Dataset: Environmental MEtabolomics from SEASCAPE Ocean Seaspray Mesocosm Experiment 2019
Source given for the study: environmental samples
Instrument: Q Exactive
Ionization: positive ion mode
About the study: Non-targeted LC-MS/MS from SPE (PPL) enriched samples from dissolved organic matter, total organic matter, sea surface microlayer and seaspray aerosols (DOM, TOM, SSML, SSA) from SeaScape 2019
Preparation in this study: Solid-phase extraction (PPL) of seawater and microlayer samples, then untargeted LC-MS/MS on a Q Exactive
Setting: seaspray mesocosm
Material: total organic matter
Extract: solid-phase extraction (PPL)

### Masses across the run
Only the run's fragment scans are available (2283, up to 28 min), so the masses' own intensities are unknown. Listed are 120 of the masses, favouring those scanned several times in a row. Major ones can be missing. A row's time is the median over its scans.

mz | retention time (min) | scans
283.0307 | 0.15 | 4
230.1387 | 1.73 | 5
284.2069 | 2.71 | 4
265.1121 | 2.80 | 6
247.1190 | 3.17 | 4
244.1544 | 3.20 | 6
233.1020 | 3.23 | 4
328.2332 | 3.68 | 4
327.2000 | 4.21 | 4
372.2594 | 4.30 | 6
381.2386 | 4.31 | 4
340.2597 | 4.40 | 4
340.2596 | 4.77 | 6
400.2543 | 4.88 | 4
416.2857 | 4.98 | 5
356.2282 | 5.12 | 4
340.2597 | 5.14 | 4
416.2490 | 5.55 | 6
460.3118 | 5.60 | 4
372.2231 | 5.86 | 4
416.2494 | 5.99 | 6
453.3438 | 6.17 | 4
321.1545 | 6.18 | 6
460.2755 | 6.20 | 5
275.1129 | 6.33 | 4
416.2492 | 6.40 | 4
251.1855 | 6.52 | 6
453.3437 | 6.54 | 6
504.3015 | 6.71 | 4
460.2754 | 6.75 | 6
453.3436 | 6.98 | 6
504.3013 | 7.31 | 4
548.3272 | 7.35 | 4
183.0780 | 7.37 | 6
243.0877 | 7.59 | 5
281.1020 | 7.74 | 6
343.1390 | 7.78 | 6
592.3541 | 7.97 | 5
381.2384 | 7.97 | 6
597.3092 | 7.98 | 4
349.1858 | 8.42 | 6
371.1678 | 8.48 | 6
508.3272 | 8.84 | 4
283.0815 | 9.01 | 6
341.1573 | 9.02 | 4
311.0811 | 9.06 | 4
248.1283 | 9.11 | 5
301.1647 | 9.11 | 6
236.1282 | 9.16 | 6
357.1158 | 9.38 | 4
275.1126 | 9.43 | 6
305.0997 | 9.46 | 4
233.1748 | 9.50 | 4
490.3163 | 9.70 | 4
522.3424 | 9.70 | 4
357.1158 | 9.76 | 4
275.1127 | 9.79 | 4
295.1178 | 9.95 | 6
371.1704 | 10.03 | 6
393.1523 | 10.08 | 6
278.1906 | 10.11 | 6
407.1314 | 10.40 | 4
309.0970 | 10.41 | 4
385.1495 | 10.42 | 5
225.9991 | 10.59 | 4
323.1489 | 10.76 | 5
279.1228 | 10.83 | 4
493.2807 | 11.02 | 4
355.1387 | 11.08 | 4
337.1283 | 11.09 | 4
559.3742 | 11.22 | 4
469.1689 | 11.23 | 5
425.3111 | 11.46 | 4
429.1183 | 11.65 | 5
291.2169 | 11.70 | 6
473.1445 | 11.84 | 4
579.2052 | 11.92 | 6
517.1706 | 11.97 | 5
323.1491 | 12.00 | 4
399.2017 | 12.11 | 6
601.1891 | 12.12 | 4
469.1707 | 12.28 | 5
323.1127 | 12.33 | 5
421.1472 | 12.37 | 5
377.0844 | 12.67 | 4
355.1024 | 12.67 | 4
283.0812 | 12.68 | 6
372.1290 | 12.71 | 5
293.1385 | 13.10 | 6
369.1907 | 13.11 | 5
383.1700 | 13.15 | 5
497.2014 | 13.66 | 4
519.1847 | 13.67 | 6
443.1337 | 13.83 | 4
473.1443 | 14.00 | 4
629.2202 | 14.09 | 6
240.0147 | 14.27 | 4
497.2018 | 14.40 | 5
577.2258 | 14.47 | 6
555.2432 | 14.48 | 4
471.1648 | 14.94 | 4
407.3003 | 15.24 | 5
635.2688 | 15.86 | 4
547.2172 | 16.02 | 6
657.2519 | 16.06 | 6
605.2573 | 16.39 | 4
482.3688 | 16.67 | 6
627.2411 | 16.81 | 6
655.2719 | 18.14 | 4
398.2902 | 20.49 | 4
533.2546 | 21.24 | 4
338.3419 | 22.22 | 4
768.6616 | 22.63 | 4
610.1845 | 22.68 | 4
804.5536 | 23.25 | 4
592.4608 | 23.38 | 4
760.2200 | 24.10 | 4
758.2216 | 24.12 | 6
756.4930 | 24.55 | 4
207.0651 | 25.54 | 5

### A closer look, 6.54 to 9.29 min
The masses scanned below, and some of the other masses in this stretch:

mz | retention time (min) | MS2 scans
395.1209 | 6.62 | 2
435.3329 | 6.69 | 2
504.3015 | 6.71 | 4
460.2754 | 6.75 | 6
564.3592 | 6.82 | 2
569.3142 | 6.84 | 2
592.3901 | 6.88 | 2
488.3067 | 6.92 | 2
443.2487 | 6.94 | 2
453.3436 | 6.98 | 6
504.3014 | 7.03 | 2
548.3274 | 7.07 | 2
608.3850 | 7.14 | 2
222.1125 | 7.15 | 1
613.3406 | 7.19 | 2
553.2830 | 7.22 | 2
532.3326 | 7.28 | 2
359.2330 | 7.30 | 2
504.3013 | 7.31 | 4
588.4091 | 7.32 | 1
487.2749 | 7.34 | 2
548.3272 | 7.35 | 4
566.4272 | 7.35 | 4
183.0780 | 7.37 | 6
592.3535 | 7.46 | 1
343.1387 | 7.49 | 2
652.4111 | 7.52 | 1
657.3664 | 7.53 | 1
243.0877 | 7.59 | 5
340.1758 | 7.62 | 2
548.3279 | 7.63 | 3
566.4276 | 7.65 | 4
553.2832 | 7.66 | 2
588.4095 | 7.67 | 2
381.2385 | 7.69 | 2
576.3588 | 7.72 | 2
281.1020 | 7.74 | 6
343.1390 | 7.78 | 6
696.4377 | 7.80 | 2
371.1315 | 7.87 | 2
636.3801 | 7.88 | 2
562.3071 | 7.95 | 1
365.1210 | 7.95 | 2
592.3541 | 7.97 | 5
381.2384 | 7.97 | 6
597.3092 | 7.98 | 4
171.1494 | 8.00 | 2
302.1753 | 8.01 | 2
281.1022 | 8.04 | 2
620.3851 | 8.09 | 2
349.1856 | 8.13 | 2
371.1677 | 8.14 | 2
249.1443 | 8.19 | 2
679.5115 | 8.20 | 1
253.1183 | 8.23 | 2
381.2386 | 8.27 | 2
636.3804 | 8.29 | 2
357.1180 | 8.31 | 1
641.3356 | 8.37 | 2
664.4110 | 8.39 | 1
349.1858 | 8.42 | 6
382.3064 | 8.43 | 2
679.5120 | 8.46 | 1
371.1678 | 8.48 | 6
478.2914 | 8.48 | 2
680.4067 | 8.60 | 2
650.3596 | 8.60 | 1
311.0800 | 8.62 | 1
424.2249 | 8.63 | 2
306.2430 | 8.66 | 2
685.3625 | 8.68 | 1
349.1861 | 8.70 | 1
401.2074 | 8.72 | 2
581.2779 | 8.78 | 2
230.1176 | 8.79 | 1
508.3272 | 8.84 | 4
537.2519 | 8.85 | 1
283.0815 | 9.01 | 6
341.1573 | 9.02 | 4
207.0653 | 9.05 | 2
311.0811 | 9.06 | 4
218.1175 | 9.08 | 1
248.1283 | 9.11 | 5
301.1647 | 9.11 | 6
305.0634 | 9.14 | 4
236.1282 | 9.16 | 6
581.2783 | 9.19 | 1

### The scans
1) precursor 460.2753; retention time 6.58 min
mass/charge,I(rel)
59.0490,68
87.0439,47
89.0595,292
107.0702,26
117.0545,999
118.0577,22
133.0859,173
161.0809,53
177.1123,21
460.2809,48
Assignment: [M+NH4]+ of C19H38O11, probably COC(=O)COCCOCCOCCOCCOCCOCCOCCOCCO. Class: Carboxylic acids and derivatives.
Annotated peaks: 59.0490 C3H7O+; 87.0439 C4H7O2+; 89.0595 C4H9O2+ from *CCOCCO; 117.0545 C5H9O3+; 133.0859 C6H13O3+ from *CCOCCOCCO; 161.0809 C7H13O4+
Structure candidates for C19H38O11 [M+NH4]+, most likely first: COC(=O)COCCOCCOCCOCCOCCOCCOCCOCCO (0.73); O=C(O)CCOCCOCCOCCOCCOCCOCCOCCOCCO (0.05); none of these (0.22)

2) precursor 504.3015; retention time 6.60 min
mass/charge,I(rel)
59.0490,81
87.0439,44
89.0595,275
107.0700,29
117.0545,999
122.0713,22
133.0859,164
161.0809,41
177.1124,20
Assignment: [M+NH4]+ of C21H42O12, probably COC(=O)COCCOCCOCCOCCOCCOCCOCCOCCOCCO. Class: Carboxylic acids and derivatives.
Annotated peaks: 59.0490 C3H7O+; 87.0439 C4H7O2+; 89.0595 C4H9O2+ from *CCOCCO; 117.0545 C5H9O3+; 133.0859 C6H13O3+ from *CCOCCOCCO; 161.0809 C7H13O4+
Structure candidates for C21H42O12 [M+NH4]+, most likely first: COC(=O)COCCOCCOCCOCCOCCOCCOCCOCCOCCO (0.79); none of these (0.21)

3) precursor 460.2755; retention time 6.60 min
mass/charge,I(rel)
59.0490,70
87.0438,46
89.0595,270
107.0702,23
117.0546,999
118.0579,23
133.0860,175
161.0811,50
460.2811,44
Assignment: [M+NH4]+ of C19H38O11, probably COC(=O)COCCOCCOCCOCCOCCOCCOCCOCCO. Class: Carboxylic acids and derivatives.
Annotated peaks: 59.0490 C3H7O+; 87.0438 C4H7O2+; 89.0595 C4H9O2+ from *CCOCCO; 117.0546 C5H9O3+; 133.0860 C6H13O3+ from *CCOCCOCCO; 161.0811 C7H13O4+
Structure candidates for C19H38O11 [M+NH4]+, most likely first: COC(=O)COCCOCCOCCOCCOCCOCCOCCOCCO (0.73); O=C(O)CCOCCOCCOCCOCCOCCOCCOCCOCCO (0.05); none of these (0.22)

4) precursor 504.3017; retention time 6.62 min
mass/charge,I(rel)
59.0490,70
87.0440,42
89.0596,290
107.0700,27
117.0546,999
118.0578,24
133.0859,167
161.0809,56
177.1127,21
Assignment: [M+NH4]+ of C21H42O12, probably COC(=O)COCCOCCOCCOCCOCCOCCOCCOCCOCCO. Class: Carboxylic acids and derivatives.
Annotated peaks: 59.0490 C3H7O+; 87.0440 C4H7O2+; 89.0596 C4H9O2+ from *CCOCCO; 117.0546 C5H9O3+; 133.0859 C6H13O3+ from *CCOCCOCCO; 161.0809 C7H13O4+
Structure candidates for C21H42O12 [M+NH4]+, most likely first: COC(=O)COCCOCCOCCOCCOCCOCCOCCOCCOCCO (0.79); none of these (0.21)

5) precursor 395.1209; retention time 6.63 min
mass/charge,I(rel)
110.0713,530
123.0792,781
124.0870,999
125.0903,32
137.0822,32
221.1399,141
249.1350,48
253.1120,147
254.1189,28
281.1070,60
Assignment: Low-mass fragments fit 124.0870 C6H10N3+, 110.0713 C5H8N3+. Possible markers: 110.0713 (histidine immonium). Candidate ion formulas, none certain: C17H23N4O3S2+ 0.40. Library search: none.

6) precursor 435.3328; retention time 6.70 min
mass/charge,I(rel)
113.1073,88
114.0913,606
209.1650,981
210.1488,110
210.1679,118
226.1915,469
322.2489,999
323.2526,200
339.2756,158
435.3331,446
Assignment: Tentative composition C24H43N4O3+.
Annotated peaks: 113.1073 C6H13N2+; 114.0913 C6H12NO+; 209.1650 C12H21N2O+; 210.1488 C12H20NO2+; 226.1915 C12H24N3O+; 322.2489 C18H32N3O2+ (loss of C6H11NO); 339.2756 C18H35N4O2+ (loss of C6H8O); 435.3331 C24H43N4O3+ precursor

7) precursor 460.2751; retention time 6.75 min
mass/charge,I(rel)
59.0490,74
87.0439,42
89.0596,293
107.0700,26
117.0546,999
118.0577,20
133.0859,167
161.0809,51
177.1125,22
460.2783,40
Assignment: [M+NH4]+ of C19H38O11, probably COC(=O)COCCOCCOCCOCCOCCOCCOCCOCCO. Class: Carboxylic acids and derivatives.
Annotated peaks: 59.0490 C3H7O+; 87.0439 C4H7O2+; 89.0596 C4H9O2+ from *CCOCCO; 117.0546 C5H9O3+; 133.0859 C6H13O3+ from *CCOCCOCCO; 161.0809 C7H13O4+; 460.2783 C19H42NO11+ precursor
Structure candidates for C19H38O11 [M+NH4]+, most likely first: COC(=O)COCCOCCOCCOCCOCCOCCOCCOCCO (0.73); O=C(O)CCOCCOCCOCCOCCOCCOCCOCCOCCO (0.05); none of these (0.22)

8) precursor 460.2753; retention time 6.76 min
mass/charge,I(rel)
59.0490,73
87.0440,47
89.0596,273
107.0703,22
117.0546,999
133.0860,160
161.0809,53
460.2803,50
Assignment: [M+NH4]+ of C19H38O11, probably COC(=O)COCCOCCOCCOCCOCCOCCOCCOCCO. Class: Carboxylic acids and derivatives.
Annotated peaks: 59.0490 C3H7O+; 87.0440 C4H7O2+; 89.0596 C4H9O2+ from *CCOCCO; 117.0546 C5H9O3+; 133.0860 C6H13O3+ from *CCOCCOCCO; 161.0809 C7H13O4+; 460.2803 C19H42NO11+ precursor
Structure candidates for C19H38O11 [M+NH4]+, most likely first: COC(=O)COCCOCCOCCOCCOCCOCCOCCOCCO (0.73); O=C(O)CCOCCOCCOCCOCCOCCOCCOCCOCCO (0.05); none of these (0.22)

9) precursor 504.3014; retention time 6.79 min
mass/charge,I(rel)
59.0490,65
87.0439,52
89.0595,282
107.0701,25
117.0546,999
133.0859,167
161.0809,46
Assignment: [M+NH4]+ of C21H42O12, probably COC(=O)COCCOCCOCCOCCOCCOCCOCCOCCOCCO. Class: Carboxylic acids and derivatives.
Annotated peaks: 59.0490 C3H7O+; 87.0439 C4H7O2+; 89.0595 C4H9O2+ from *CCOCCO; 117.0546 C5H9O3+; 133.0859 C6H13O3+ from *CCOCCOCCO; 161.0809 C7H13O4+
Structure candidates for C21H42O12 [M+NH4]+, most likely first: COC(=O)COCCOCCOCCOCCOCCOCCOCCOCCOCCO (0.79); none of these (0.21)

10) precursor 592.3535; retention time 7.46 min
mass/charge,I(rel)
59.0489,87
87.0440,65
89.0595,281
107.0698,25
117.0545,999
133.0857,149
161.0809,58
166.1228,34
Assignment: [M+NH4]+ of C25H50O14, probably COC(=O)COCCOCCOCCOCCOCCOCCOCCOCCOCCOCCOCCO. Class: Carboxylic acids and derivatives.
Annotated peaks: 59.0489 C3H7O+; 87.0440 C4H7O2+; 89.0595 C4H9O2+ from *CCOCCO; 117.0545 C5H9O3+; 133.0857 C6H13O3+ from *CCOCCOCCO; 161.0809 C7H13O4+
Structure candidates for C25H50O14 [M+NH4]+, most likely first: COC(=O)COCCOCCOCCOCCOCCOCCOCCOCCOCCOCCOCCO (0.73); none of these (0.27)

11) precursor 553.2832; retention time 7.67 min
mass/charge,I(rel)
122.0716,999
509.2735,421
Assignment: Ion formula C23H46NaO13+; adduct and structure open. This ion alone may not settle the call.

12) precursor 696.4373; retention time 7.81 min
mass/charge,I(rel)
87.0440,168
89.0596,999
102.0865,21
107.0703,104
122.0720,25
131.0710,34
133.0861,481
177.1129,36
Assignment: [M+NH4]+ of C30H62O16, probably HO-PEG15-OH, OCCOCCOCCOCCOCCOCCOCCOCCOCCOCCOCCOCCOCCOCCOCCO. Class: Organooxygen compounds.
Annotated peaks: 87.0440 C4H7O2+; 89.0596 C4H9O2+ from *CCOCCO; 107.0703 C4H11O3+ from *OCCOCCO; 133.0861 C6H13O3+ from *CCOCCOCCO
Structure candidates for C30H62O16 [M+NH4]+, most likely first: HO-PEG15-OH, OCCOCCOCCOCCOCCOCCOCCOCCOCCOCCOCCOCCOCCOCCOCCO (0.88); none of these (0.12)

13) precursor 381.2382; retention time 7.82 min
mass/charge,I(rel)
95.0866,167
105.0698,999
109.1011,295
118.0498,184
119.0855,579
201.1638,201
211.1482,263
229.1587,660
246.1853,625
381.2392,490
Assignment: Candidate ion formulas, none certain: C20H33N2O5+ 0.89. The first would be C20H32N2O5 as [M+H]+. Assuming C20H33N2O5+: assigned ions: 246.1853 C16H24NO+, 229.1587 C16H21O+, 201.1638 C15H21+, 119.0855 C9H11+, 118.0498 C4H8NO3+, 109.1011 C8H13+, 105.0698 C8H9+. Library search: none.

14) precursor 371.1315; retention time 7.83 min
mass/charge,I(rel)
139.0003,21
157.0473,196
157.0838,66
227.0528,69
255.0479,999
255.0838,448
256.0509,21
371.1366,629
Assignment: Candidate ion formulas, none certain: C15H24NaO9+ 0.86. The first would be C15H24O9 as [M+Na]+. Assuming C15H24NaO9+: peaks explained: 255.0838 C10H16NaO6+, 255.0479 C9H12NaO7+, 227.0528 C8H12NaO6+, 157.0838 C6H14NaO3+, 157.0473 C5H10NaO4+. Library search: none.

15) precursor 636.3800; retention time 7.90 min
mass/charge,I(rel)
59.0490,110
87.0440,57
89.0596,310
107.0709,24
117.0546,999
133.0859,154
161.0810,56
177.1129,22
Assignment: [M+NH4]+ of C27H54O15, probably COC(=O)COCCOCCOCCOCCOCCOCCOCCOCCOCCOCCOCCOCCO. Class: Carboxylic acids and derivatives.
Annotated peaks: 59.0490 C3H7O+; 87.0440 C4H7O2+; 89.0596 C4H9O2+ from *CCOCCO; 117.0546 C5H9O3+; 133.0859 C6H13O3+ from *CCOCCOCCO; 161.0810 C7H13O4+
Structure candidates for C27H54O15 [M+NH4]+, most likely first: COC(=O)COCCOCCOCCOCCOCCOCCOCCOCCOCCOCCOCCOCCO (0.74); O=C(O)CCOCCOCCOCCOCCOCCOCCOCCOCCOCCOCCOCCOCCO (0.06); none of these (0.20)

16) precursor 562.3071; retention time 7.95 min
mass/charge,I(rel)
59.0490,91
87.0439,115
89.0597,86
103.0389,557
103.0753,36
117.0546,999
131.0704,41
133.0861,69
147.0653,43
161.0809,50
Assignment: [M+NH4]+ of C23H44O14; best candidate, uncertain: COC(=O)COCCOCCOCCOCCOCCOCCOCCOCCOCCOCC(=O)O. Class: Carboxylic acids and derivatives.
Annotated peaks: 59.0490 C3H7O+; 87.0439 C4H7O2+; 89.0597 C4H9O2+; 103.0389 C4H7O3+; 117.0546 C5H9O3+; 131.0704 C6H11O3+; 133.0861 C6H13O3+; 147.0653 C6H11O4+; 161.0809 C7H13O4+
Structure candidates for C23H44O14 [M+NH4]+, most likely first: COC(=O)COCCOCCOCCOCCOCCOCCOCCOCCOCCOCC(=O)O (0.63); none of these (0.37)

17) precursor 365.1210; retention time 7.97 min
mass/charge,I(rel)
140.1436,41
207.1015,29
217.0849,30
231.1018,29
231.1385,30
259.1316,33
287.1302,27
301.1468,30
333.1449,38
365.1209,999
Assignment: Ion C16H22NaO8+, likely [M+Na]+ of C16H22O8; structure open. Class: Benzene and substituted derivatives. This ion alone may not settle the call.
Annotated peaks: 207.1015 C12H15O3+ (loss of C4H7NaO5); 231.1018 C14H15O3+; 365.1209 C16H22NaO8+ precursor

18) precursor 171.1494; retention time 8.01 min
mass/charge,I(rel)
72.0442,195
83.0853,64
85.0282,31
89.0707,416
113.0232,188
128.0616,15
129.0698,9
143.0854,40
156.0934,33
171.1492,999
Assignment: Ion C9H19N2O+, likely [M+H]+ of C9H18N2O; structure open. A better scan would help confirm this.
Annotated peaks: 72.0442 C3H6NO+ (loss of C6H13N); 83.0853 C6H11+ (loss of C3H8N2O); 89.0707 C3H9N2O+ (loss of C6H10); 171.1492 C9H19N2O+ precursor

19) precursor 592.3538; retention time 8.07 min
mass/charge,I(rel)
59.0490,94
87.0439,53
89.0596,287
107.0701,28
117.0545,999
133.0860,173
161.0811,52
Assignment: [M+NH4]+ of C25H50O14, probably COC(=O)COCCOCCOCCOCCOCCOCCOCCOCCOCCOCCOCCO. Class: Carboxylic acids and derivatives.
Annotated peaks: 59.0490 C3H7O+; 87.0439 C4H7O2+; 89.0596 C4H9O2+ from *CCOCCO; 117.0545 C5H9O3+; 133.0860 C6H13O3+ from *CCOCCOCCO; 161.0811 C7H13O4+
Structure candidates for C25H50O14 [M+NH4]+, most likely first: COC(=O)COCCOCCOCCOCCOCCOCCOCCOCCOCCOCCOCCO (0.73); none of these (0.27)

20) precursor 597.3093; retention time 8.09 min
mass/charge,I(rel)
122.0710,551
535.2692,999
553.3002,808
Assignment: Appears at about the same time as scan 19, and the two masses fit one molecule, C25H50O14, as [M+NH4]+ there and [M+Na]+ here. The ion is then C25H50NaO14+.

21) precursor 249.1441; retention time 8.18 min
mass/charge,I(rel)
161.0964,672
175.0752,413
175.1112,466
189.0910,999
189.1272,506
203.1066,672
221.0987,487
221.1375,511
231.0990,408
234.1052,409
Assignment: Tentative composition C10H21N2O5+. A better scan would help confirm this.

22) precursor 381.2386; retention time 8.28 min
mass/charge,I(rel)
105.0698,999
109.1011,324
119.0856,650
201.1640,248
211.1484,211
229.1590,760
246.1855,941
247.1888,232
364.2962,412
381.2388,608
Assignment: Low-mass fragments fit 119.0856 C9H11+, 109.1011 C8H13+, 105.0698 C8H9+. Candidate ion formulas, none certain: C20H33N2O5+ 0.39. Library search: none.

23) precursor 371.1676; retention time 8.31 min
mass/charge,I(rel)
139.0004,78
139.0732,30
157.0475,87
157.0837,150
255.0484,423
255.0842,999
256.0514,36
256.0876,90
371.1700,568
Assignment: Candidate ion formulas, none certain: C16H28NaO8+ 0.63. The first would be C16H28O8 as [M+Na]+. Assuming C16H28NaO8+: peaks explained: 255.0842 C10H16NaO6+, 255.0484 C9H12NaO7+, 157.0837 C6H14NaO3+, 157.0475 C5H10NaO4+, 139.0004 C4H4NaO4+. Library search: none.

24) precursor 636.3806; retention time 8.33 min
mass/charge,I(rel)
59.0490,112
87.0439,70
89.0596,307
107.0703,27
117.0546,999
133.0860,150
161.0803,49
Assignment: [M+NH4]+ of C27H54O15, probably COC(=O)COCCOCCOCCOCCOCCOCCOCCOCCOCCOCCOCCOCCO. Class: Carboxylic acids and derivatives.
Annotated peaks: 59.0490 C3H7O+; 87.0439 C4H7O2+; 89.0596 C4H9O2+ from *CCOCCO; 117.0546 C5H9O3+; 133.0860 C6H13O3+ from *CCOCCOCCO; 161.0803 C7H13O4+
Structure candidates for C27H54O15 [M+NH4]+, most likely first: COC(=O)COCCOCCOCCOCCOCCOCCOCCOCCOCCOCCOCCOCCO (0.74); O=C(O)CCOCCOCCOCCOCCOCCOCCOCCOCCOCCOCCOCCOCCO (0.06); none of these (0.20)

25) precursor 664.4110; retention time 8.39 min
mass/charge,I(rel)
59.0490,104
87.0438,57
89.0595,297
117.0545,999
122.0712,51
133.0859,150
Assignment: Ion C29H62NO15+, likely [M+NH4]+ of C29H58O15; structure open.
Annotated peaks: 59.0490 C3H7O+; 87.0438 C4H7O2+; 89.0595 C4H9O2+; 117.0545 C5H9O3+; 133.0859 C6H13O3+
Structure candidates for C29H58O15 [M+NH4]+, most likely first: CCOCCOCCOCCOCCOCCOCCOCCOCCOCCOCCOCCOCCOCC(=O)OC (0.17); CCOC(=O)CCOCCOCCOCCOCCOCCOCCOCCOCCOCCOCCOCCOCCO (0.05); none of these (0.78)

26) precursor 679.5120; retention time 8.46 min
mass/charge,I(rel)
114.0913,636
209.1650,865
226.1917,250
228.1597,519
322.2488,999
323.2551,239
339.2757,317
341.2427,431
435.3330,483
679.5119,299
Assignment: Tentative composition C36H67N6O6+. A better scan would help confirm this.
Annotated peaks: 114.0913 C6H12NO+; 209.1650 C12H21N2O+; 226.1917 C12H24N3O+; 228.1597 C12H22NO3+; 322.2488 C18H32N3O2+; 339.2757 C18H35N4O2+; 341.2427 C18H33N2O4+; 435.3330 C24H43N4O3+; 679.5119 C36H67N6O6+ precursor

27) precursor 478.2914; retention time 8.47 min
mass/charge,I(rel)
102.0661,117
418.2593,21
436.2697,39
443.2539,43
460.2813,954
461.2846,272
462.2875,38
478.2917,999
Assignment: Ion C25H40N3O6+, likely [M+H]+ of C25H39N3O6; structure open.
Annotated peaks: 102.0661 C3H8N3O+; 436.2697 C24H38NO6+ (loss of CH2N2); 443.2539 C25H35N2O5+ (loss of H2O + NH3); 460.2813 C25H38N3O5+ (loss of H2O); 478.2917 C25H40N3O6+ precursor

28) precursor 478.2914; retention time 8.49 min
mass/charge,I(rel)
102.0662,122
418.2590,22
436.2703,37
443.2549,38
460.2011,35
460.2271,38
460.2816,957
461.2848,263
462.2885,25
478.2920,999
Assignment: Ion C25H40N3O6+, likely [M+H]+ of C25H39N3O6; structure open.
Annotated peaks: 102.0662 C3H8N3O+; 460.2816 C25H38N3O5+ (loss of H2O); 478.2920 C25H40N3O6+ precursor

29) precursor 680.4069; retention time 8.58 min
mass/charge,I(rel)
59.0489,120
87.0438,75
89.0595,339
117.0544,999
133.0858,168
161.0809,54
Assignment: [M+NH4]+ of C29H58O16; best candidate, uncertain: COC(=O)COCCOCCOCCOCCOCCOCCOCCOCCOCCOCCOCCOCCOCCO. Class: Carboxylic acids and derivatives.
Annotated peaks: 59.0489 C3H7O+; 87.0438 C4H7O2+; 89.0595 C4H9O2+; 117.0544 C5H9O3+; 133.0858 C6H13O3+; 161.0809 C7H13O4+
Structure candidates for C29H58O16 [M+NH4]+, most likely first: COC(=O)COCCOCCOCCOCCOCCOCCOCCOCCOCCOCCOCCOCCOCCO (0.69); O=C(O)CCOCCOCCOCCOCCOCCOCCOCCOCCOCCOCCOCCOCCOCCO (0.03); none of these (0.28)

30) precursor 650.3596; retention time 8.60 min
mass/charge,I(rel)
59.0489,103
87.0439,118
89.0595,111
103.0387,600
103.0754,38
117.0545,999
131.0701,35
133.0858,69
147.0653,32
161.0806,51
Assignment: [M+NH4]+ of C27H52O16, probably COC(=O)COCCOCCOCCOCCOCCOCCOCCOCCOCCOCCOCCOCC(=O)O. Class: Carboxylic acids and derivatives.
Annotated peaks: 59.0489 C3H7O+; 87.0439 C4H7O2+; 89.0595 C4H9O2+; 103.0387 C4H7O3+; 117.0545 C5H9O3+ from *CCOCC(=O)OC; 133.0858 C6H13O3+; 161.0806 C7H13O4+ from *CCOCCOCC(=O)OC
Structure candidates for C27H52O16 [M+NH4]+, most likely first: COC(=O)COCCOCCOCCOCCOCCOCCOCCOCCOCCOCCOCCOCC(=O)O (0.71); none of these (0.29)

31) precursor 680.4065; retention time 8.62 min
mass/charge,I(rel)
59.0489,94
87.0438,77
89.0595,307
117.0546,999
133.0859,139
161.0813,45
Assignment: [M+NH4]+ of C29H58O16; best candidate, uncertain: COC(=O)COCCOCCOCCOCCOCCOCCOCCOCCOCCOCCOCCOCCOCCO. Class: Carboxylic acids and derivatives.
Annotated peaks: 59.0489 C3H7O+; 87.0438 C4H7O2+; 89.0595 C4H9O2+; 117.0546 C5H9O3+; 133.0859 C6H13O3+; 161.0813 C7H13O4+
Structure candidates for C29H58O16 [M+NH4]+, most likely first: COC(=O)COCCOCCOCCOCCOCCOCCOCCOCCOCCOCCOCCOCCOCCO (0.69); O=C(O)CCOCCOCCOCCOCCOCCOCCOCCOCCOCCOCCOCCOCCOCCO (0.03); none of these (0.28)

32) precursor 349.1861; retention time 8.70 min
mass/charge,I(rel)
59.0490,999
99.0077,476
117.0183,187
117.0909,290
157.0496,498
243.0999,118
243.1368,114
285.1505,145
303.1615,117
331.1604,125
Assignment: Ion C16H29O8+, likely [M+H]+ of C16H28O8; structure open.
Annotated peaks: 59.0490 C3H7O+; 99.0077 C4H3O3+; 117.0183 C4H5O4+; 117.0909 C6H13O2+; 157.0496 C7H9O4+ (loss of C9H20O4)

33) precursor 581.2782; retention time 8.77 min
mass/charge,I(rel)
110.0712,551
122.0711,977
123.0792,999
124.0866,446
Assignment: Ion C24H46NaO14+, likely [M+Na]+ of C24H46O14; structure open. Class: Carboxylic acids and derivatives. This ion alone may not settle the call.

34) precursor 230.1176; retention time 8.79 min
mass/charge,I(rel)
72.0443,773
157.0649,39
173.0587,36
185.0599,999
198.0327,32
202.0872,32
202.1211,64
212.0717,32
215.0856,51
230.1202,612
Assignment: Neutral losses: C2H7N to 185.0599. Candidate ion formulas, none certain: C14H16NO2+ 0.95. The first would be C14H15NO2 as [M+H]+. Assuming C14H16NO2+: assigned ions: 185.0599 C12H9O2+, 72.0443 C3H6NO+. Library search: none.

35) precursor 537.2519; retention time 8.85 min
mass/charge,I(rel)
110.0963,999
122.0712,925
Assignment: Tentative composition C22H42NaO13+. This ion alone may not settle the call.

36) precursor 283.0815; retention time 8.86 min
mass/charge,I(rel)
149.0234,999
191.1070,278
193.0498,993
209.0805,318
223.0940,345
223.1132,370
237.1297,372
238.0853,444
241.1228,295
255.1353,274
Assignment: Ion C13H15O7+, likely [M+H]+ of C13H14O7; structure open.
Annotated peaks: 149.0234 C8H5O3+ (loss of C5H10O4); 193.0498 C10H9O4+ (loss of C3H6O3); 209.0805 C11H13O4+ (loss of C2H2O3)

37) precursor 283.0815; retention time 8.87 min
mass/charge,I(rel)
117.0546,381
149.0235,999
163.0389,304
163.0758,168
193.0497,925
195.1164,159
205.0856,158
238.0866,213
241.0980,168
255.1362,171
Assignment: Ion C13H15O7+, likely [M+H]+ of C13H14O7; structure open. Class: Benzene and substituted derivatives.
Annotated peaks: 117.0546 C5H9O3+ (loss of C8H6O4); 149.0235 C8H5O3+ (loss of C5H10O4); 163.0389 C9H7O3+ (loss of C4H8O4); 163.0758 C10H11O2+ (loss of C3H4O5); 193.0497 C10H9O4+ (loss of C3H6O3); 205.0856 C12H13O3+ (loss of CH2O4)

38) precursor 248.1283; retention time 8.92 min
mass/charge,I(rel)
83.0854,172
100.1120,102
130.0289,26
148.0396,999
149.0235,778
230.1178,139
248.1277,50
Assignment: [M+H]+ of C14H17NO3, probably 2-(cyclohexylcarbamoyl)benzoic acid, O=C(O)c1ccccc1C(=O)NC1CCCCC1. Class: Benzene and substituted derivatives.
Annotated peaks: 83.0854 C6H11+ from *C1CCCCC1; 100.1120 C6H14N+ from *NC1CCCCC1; 148.0396 C8H6NO2+ (loss of C6H12O); 149.0235 C8H5O3+ from *C(=O)c1ccccc1C(=O)O; 230.1178 C14H16NO2+ (loss of H2O); 248.1277 C14H18NO3+ precursor
Structure candidates for C14H17NO3 [M+H]+, most likely first: 2-(cyclohexylcarbamoyl)benzoic acid, O=C(O)c1ccccc1C(=O)NC1CCCCC1 (0.76); none of these (0.24)

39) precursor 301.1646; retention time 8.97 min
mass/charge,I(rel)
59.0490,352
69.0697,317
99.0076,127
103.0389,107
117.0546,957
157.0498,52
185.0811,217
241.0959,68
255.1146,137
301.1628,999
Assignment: Tentative composition C15H25O6+. A better scan would help confirm this.
Annotated peaks: 59.0490 C3H7O+; 69.0697 C5H9+; 99.0076 C4H3O3+; 103.0389 C4H7O3+ (loss of C11H18O3); 117.0546 C5H9O3+ (loss of C10H16O3); 157.0498 C7H9O4+ (loss of C8H16O2); 185.0811 C9H13O4+ (loss of C6H12O2); 301.1628 C15H25O6+ precursor

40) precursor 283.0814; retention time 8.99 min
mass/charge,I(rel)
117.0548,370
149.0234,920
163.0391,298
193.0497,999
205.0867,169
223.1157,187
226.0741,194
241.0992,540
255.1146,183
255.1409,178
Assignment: Ion C13H15O7+, likely [M+H]+ of C13H14O7; structure open. Class: Benzene and substituted derivatives.
Annotated peaks: 117.0548 C5H9O3+ (loss of C8H6O4); 149.0234 C8H5O3+ (loss of C5H10O4); 163.0391 C9H7O3+ (loss of C4H8O4); 193.0497 C10H9O4+ (loss of C3H6O3); 205.0867 C12H13O3+ (loss of CH2O4)

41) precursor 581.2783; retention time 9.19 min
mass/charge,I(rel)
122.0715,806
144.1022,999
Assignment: Ion formula C24H46NaO14+; adduct and structure open. This ion alone may not settle the call.

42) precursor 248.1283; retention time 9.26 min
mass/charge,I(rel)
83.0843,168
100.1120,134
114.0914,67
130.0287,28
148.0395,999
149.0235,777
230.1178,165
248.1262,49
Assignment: [M+H]+ of C14H17NO3, probably 2-(cyclohexylcarbamoyl)benzoic acid, O=C(O)c1ccccc1C(=O)NC1CCCCC1. Class: Benzene and substituted derivatives.
Annotated peaks: 100.1120 C6H14N+ from *NC1CCCCC1; 114.0914 C6H12NO+ (loss of C8H6O2); 148.0395 C8H6NO2+ (loss of C6H12O); 149.0235 C8H5O3+ from *C(=O)c1ccccc1C(=O)O; 230.1178 C14H16NO2+ (loss of H2O); 248.1262 C14H18NO3+ precursor
Structure candidates for C14H17NO3 [M+H]+, most likely first: 2-(cyclohexylcarbamoyl)benzoic acid, O=C(O)c1ccccc1C(=O)NC1CCCCC1 (0.76); none of these (0.24)

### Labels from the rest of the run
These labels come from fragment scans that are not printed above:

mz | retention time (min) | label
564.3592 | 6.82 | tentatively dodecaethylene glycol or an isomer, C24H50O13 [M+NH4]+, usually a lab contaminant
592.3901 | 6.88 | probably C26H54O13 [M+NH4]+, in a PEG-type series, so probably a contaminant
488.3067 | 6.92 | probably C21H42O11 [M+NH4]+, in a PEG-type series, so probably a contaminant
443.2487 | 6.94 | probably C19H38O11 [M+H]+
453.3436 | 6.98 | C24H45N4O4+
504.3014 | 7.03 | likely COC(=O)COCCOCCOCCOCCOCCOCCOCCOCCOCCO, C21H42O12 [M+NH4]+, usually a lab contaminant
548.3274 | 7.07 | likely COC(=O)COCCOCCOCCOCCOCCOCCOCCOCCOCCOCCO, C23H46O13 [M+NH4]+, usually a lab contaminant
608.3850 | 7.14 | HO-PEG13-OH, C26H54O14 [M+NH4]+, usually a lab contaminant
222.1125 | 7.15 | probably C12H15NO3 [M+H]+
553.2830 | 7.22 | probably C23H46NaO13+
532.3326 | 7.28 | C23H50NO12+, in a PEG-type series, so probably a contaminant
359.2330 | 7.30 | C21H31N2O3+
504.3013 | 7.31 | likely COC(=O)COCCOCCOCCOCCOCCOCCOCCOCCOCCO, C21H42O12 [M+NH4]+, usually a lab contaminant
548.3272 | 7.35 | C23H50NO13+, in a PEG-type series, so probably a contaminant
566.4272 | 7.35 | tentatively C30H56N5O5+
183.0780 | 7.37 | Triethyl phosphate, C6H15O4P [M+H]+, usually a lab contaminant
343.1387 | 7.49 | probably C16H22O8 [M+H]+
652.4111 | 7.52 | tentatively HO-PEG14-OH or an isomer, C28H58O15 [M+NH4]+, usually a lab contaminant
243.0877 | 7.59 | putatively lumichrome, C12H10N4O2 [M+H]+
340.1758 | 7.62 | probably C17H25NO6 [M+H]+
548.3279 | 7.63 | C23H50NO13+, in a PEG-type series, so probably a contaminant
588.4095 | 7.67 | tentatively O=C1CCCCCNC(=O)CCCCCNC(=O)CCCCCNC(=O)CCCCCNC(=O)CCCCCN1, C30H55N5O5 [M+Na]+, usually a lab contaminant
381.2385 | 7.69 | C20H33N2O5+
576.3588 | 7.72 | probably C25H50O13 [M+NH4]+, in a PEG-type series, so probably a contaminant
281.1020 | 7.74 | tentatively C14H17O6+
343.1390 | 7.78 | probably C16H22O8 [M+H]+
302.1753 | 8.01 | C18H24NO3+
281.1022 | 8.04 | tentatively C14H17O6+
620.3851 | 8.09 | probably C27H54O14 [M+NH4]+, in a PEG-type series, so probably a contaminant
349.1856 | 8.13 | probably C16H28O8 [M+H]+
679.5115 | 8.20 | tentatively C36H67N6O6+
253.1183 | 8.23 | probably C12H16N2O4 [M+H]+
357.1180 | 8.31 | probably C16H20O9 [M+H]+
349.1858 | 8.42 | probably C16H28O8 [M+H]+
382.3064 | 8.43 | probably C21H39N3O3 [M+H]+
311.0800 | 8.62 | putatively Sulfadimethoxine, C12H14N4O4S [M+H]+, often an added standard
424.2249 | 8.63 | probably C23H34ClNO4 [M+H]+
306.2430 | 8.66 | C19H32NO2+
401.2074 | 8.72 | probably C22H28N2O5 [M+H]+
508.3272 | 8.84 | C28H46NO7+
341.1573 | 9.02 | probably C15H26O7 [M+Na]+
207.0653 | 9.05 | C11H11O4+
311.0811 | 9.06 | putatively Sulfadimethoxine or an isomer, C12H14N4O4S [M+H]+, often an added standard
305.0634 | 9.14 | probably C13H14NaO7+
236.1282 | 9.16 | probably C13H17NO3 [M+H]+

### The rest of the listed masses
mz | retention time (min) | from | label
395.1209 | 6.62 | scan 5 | unknown
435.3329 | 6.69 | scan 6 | tentatively C24H43N4O3+
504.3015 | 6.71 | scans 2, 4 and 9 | likely COC(=O)COCCOCCOCCOCCOCCOCCOCCOCCOCCO, C21H42O12 [M+NH4]+, usually a lab contaminant
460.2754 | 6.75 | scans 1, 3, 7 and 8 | likely COC(=O)COCCOCCOCCOCCOCCOCCOCCOCCO, C19H38O11 [M+NH4]+, usually a lab contaminant
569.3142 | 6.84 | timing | probably [M+Na]+ of the molecule that gives 564.3592 (tentatively dodecaethylene glycol or an isomer), usually a lab contaminant
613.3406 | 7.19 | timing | probably [M+Na]+ of the molecule that gives 608.3850 (HO-PEG13-OH), usually a lab contaminant
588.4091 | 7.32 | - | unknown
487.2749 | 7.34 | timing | probably [M+H]+ of the molecule that gives 504.3013 (likely COC(=O)COCCOCCOCCOCCOCCOCCOCCOCCOCCO), usually a lab contaminant
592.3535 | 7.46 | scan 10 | likely COC(=O)COCCOCCOCCOCCOCCOCCOCCOCCOCCOCCOCCO, C25H50O14 [M+NH4]+, usually a lab contaminant
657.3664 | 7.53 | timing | probably [M+Na]+ of the molecule that gives 652.4111 (tentatively HO-PEG14-OH or an isomer), usually a lab contaminant
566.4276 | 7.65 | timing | probably [M+H]+ of the molecule that gives 588.4095 (C30H55N5O5), usually a lab contaminant
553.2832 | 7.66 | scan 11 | probably C23H46NaO13+
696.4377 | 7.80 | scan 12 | likely HO-PEG15-OH, C30H62O16 [M+NH4]+, usually a lab contaminant
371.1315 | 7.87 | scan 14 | unknown
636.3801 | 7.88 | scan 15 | likely COC(=O)COCCOCCOCCOCCOCCOCCOCCOCCOCCOCCOCCOCCO, C27H54O15 [M+NH4]+, usually a lab contaminant
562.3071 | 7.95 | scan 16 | tentatively COC(=O)COCCOCCOCCOCCOCCOCCOCCOCCOCCOCC(=O)O, C23H44O14 [M+NH4]+, usually a lab contaminant
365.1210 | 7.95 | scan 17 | probably C16H22O8 [M+Na]+
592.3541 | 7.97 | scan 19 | likely COC(=O)COCCOCCOCCOCCOCCOCCOCCOCCOCCOCCOCCO, C25H50O14 [M+NH4]+, usually a lab contaminant
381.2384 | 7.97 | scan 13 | unknown
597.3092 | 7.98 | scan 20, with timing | probably [M+Na]+ of the molecule that gives 592.3541 (likely COC(=O)COCCOCCOCCOCCOCCOCCOCCOCCOCCOCCOCCO), usually a lab contaminant
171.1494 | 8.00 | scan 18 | probably C9H18N2O [M+H]+
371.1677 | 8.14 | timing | probably [M+Na]+ of the molecule that gives 349.1856 (C16H28O8)
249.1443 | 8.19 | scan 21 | tentatively C10H21N2O5+
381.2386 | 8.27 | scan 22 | unknown
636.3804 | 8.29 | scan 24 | likely COC(=O)COCCOCCOCCOCCOCCOCCOCCOCCOCCOCCOCCOCCO, C27H54O15 [M+NH4]+, usually a lab contaminant
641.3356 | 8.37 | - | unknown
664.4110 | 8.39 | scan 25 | probably C29H58O15 [M+NH4]+, in a PEG-type series, so probably a contaminant
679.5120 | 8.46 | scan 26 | tentatively C36H67N6O6+
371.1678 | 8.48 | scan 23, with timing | probably [M+Na]+ of the molecule that gives 349.1858 (C16H28O8)
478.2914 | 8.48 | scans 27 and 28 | probably C25H39N3O6 [M+H]+
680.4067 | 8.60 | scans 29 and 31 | tentatively COC(=O)COCCOCCOCCOCCOCCOCCOCCOCCOCCOCCOCCOCCOCCO, C29H58O16 [M+NH4]+, usually a lab contaminant
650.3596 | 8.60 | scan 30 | likely COC(=O)COCCOCCOCCOCCOCCOCCOCCOCCOCCOCCOCCOCC(=O)O, C27H52O16 [M+NH4]+, usually a lab contaminant
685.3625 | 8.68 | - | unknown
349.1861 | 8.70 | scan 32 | probably C16H28O8 [M+H]+
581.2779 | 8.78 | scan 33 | probably C24H46O14 [M+Na]+
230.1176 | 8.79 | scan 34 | unknown
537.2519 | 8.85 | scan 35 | tentatively C22H42NaO13+
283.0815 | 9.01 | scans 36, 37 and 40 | probably C13H14O7 [M+H]+
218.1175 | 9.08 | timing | probably [M+H-H2O]+ of the molecule that gives 236.1282 (C13H17NO3)
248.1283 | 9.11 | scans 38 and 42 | likely 2-(cyclohexylcarbamoyl)benzoic acid, C14H17NO3 [M+H]+
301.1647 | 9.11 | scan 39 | tentatively C15H25O6+
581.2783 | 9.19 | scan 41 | probably C24H46NaO14+

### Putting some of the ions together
- At 6.82 min, 2 masses probably come from one molecule, tentatively dodecaethylene glycol or an isomer (C24H50O13), usually a lab contaminant: 564.3592 [M+NH4]+ and 569.3142 [M+Na]+.
- At 7.14 min, 2 masses probably come from one molecule, HO-PEG13-OH (C26H54O14), usually a lab contaminant: 608.3850 [M+NH4]+ and 613.3406 [M+Na]+.
- At 7.31 min, 2 masses probably come from one molecule, likely COC(=O)COCCOCCOCCOCCOCCOCCOCCOCCOCCO (C21H42O12), usually a lab contaminant: 504.3013 [M+NH4]+ and 487.2749 [M+H]+.
- At 7.52 min, 2 masses probably come from one molecule, tentatively HO-PEG14-OH or an isomer (C28H58O15), usually a lab contaminant: 652.4111 [M+NH4]+ and 657.3664 [M+Na]+.
- At 7.67 min, 2 masses probably come from one molecule, tentatively O=C1CCCCCNC(=O)CCCCCNC(=O)CCCCCNC(=O)CCCCCNC(=O)CCCCCN1 (C30H55N5O5), usually a lab contaminant: 588.4095 [M+Na]+ and 566.4276 [M+H]+.
- At 7.97 min, 2 masses probably come from one molecule, likely COC(=O)COCCOCCOCCOCCOCCOCCOCCOCCOCCOCCOCCO (C25H50O14), usually a lab contaminant: 592.3541 [M+NH4]+ and 597.3092 [M+Na]+.
- At 8.13 min, 2 masses probably come from one molecule, C16H28O8: 349.1856 [M+H]+ and 371.1677 [M+Na]+.
- At 8.42 min, 2 masses probably come from one molecule, C16H28O8: 349.1858 [M+H]+ and 371.1678 [M+Na]+.
- At 9.16 min, 2 masses probably come from one molecule, C13H17NO3: 236.1282 [M+H]+ and 218.1175 [M+H-H2O]+.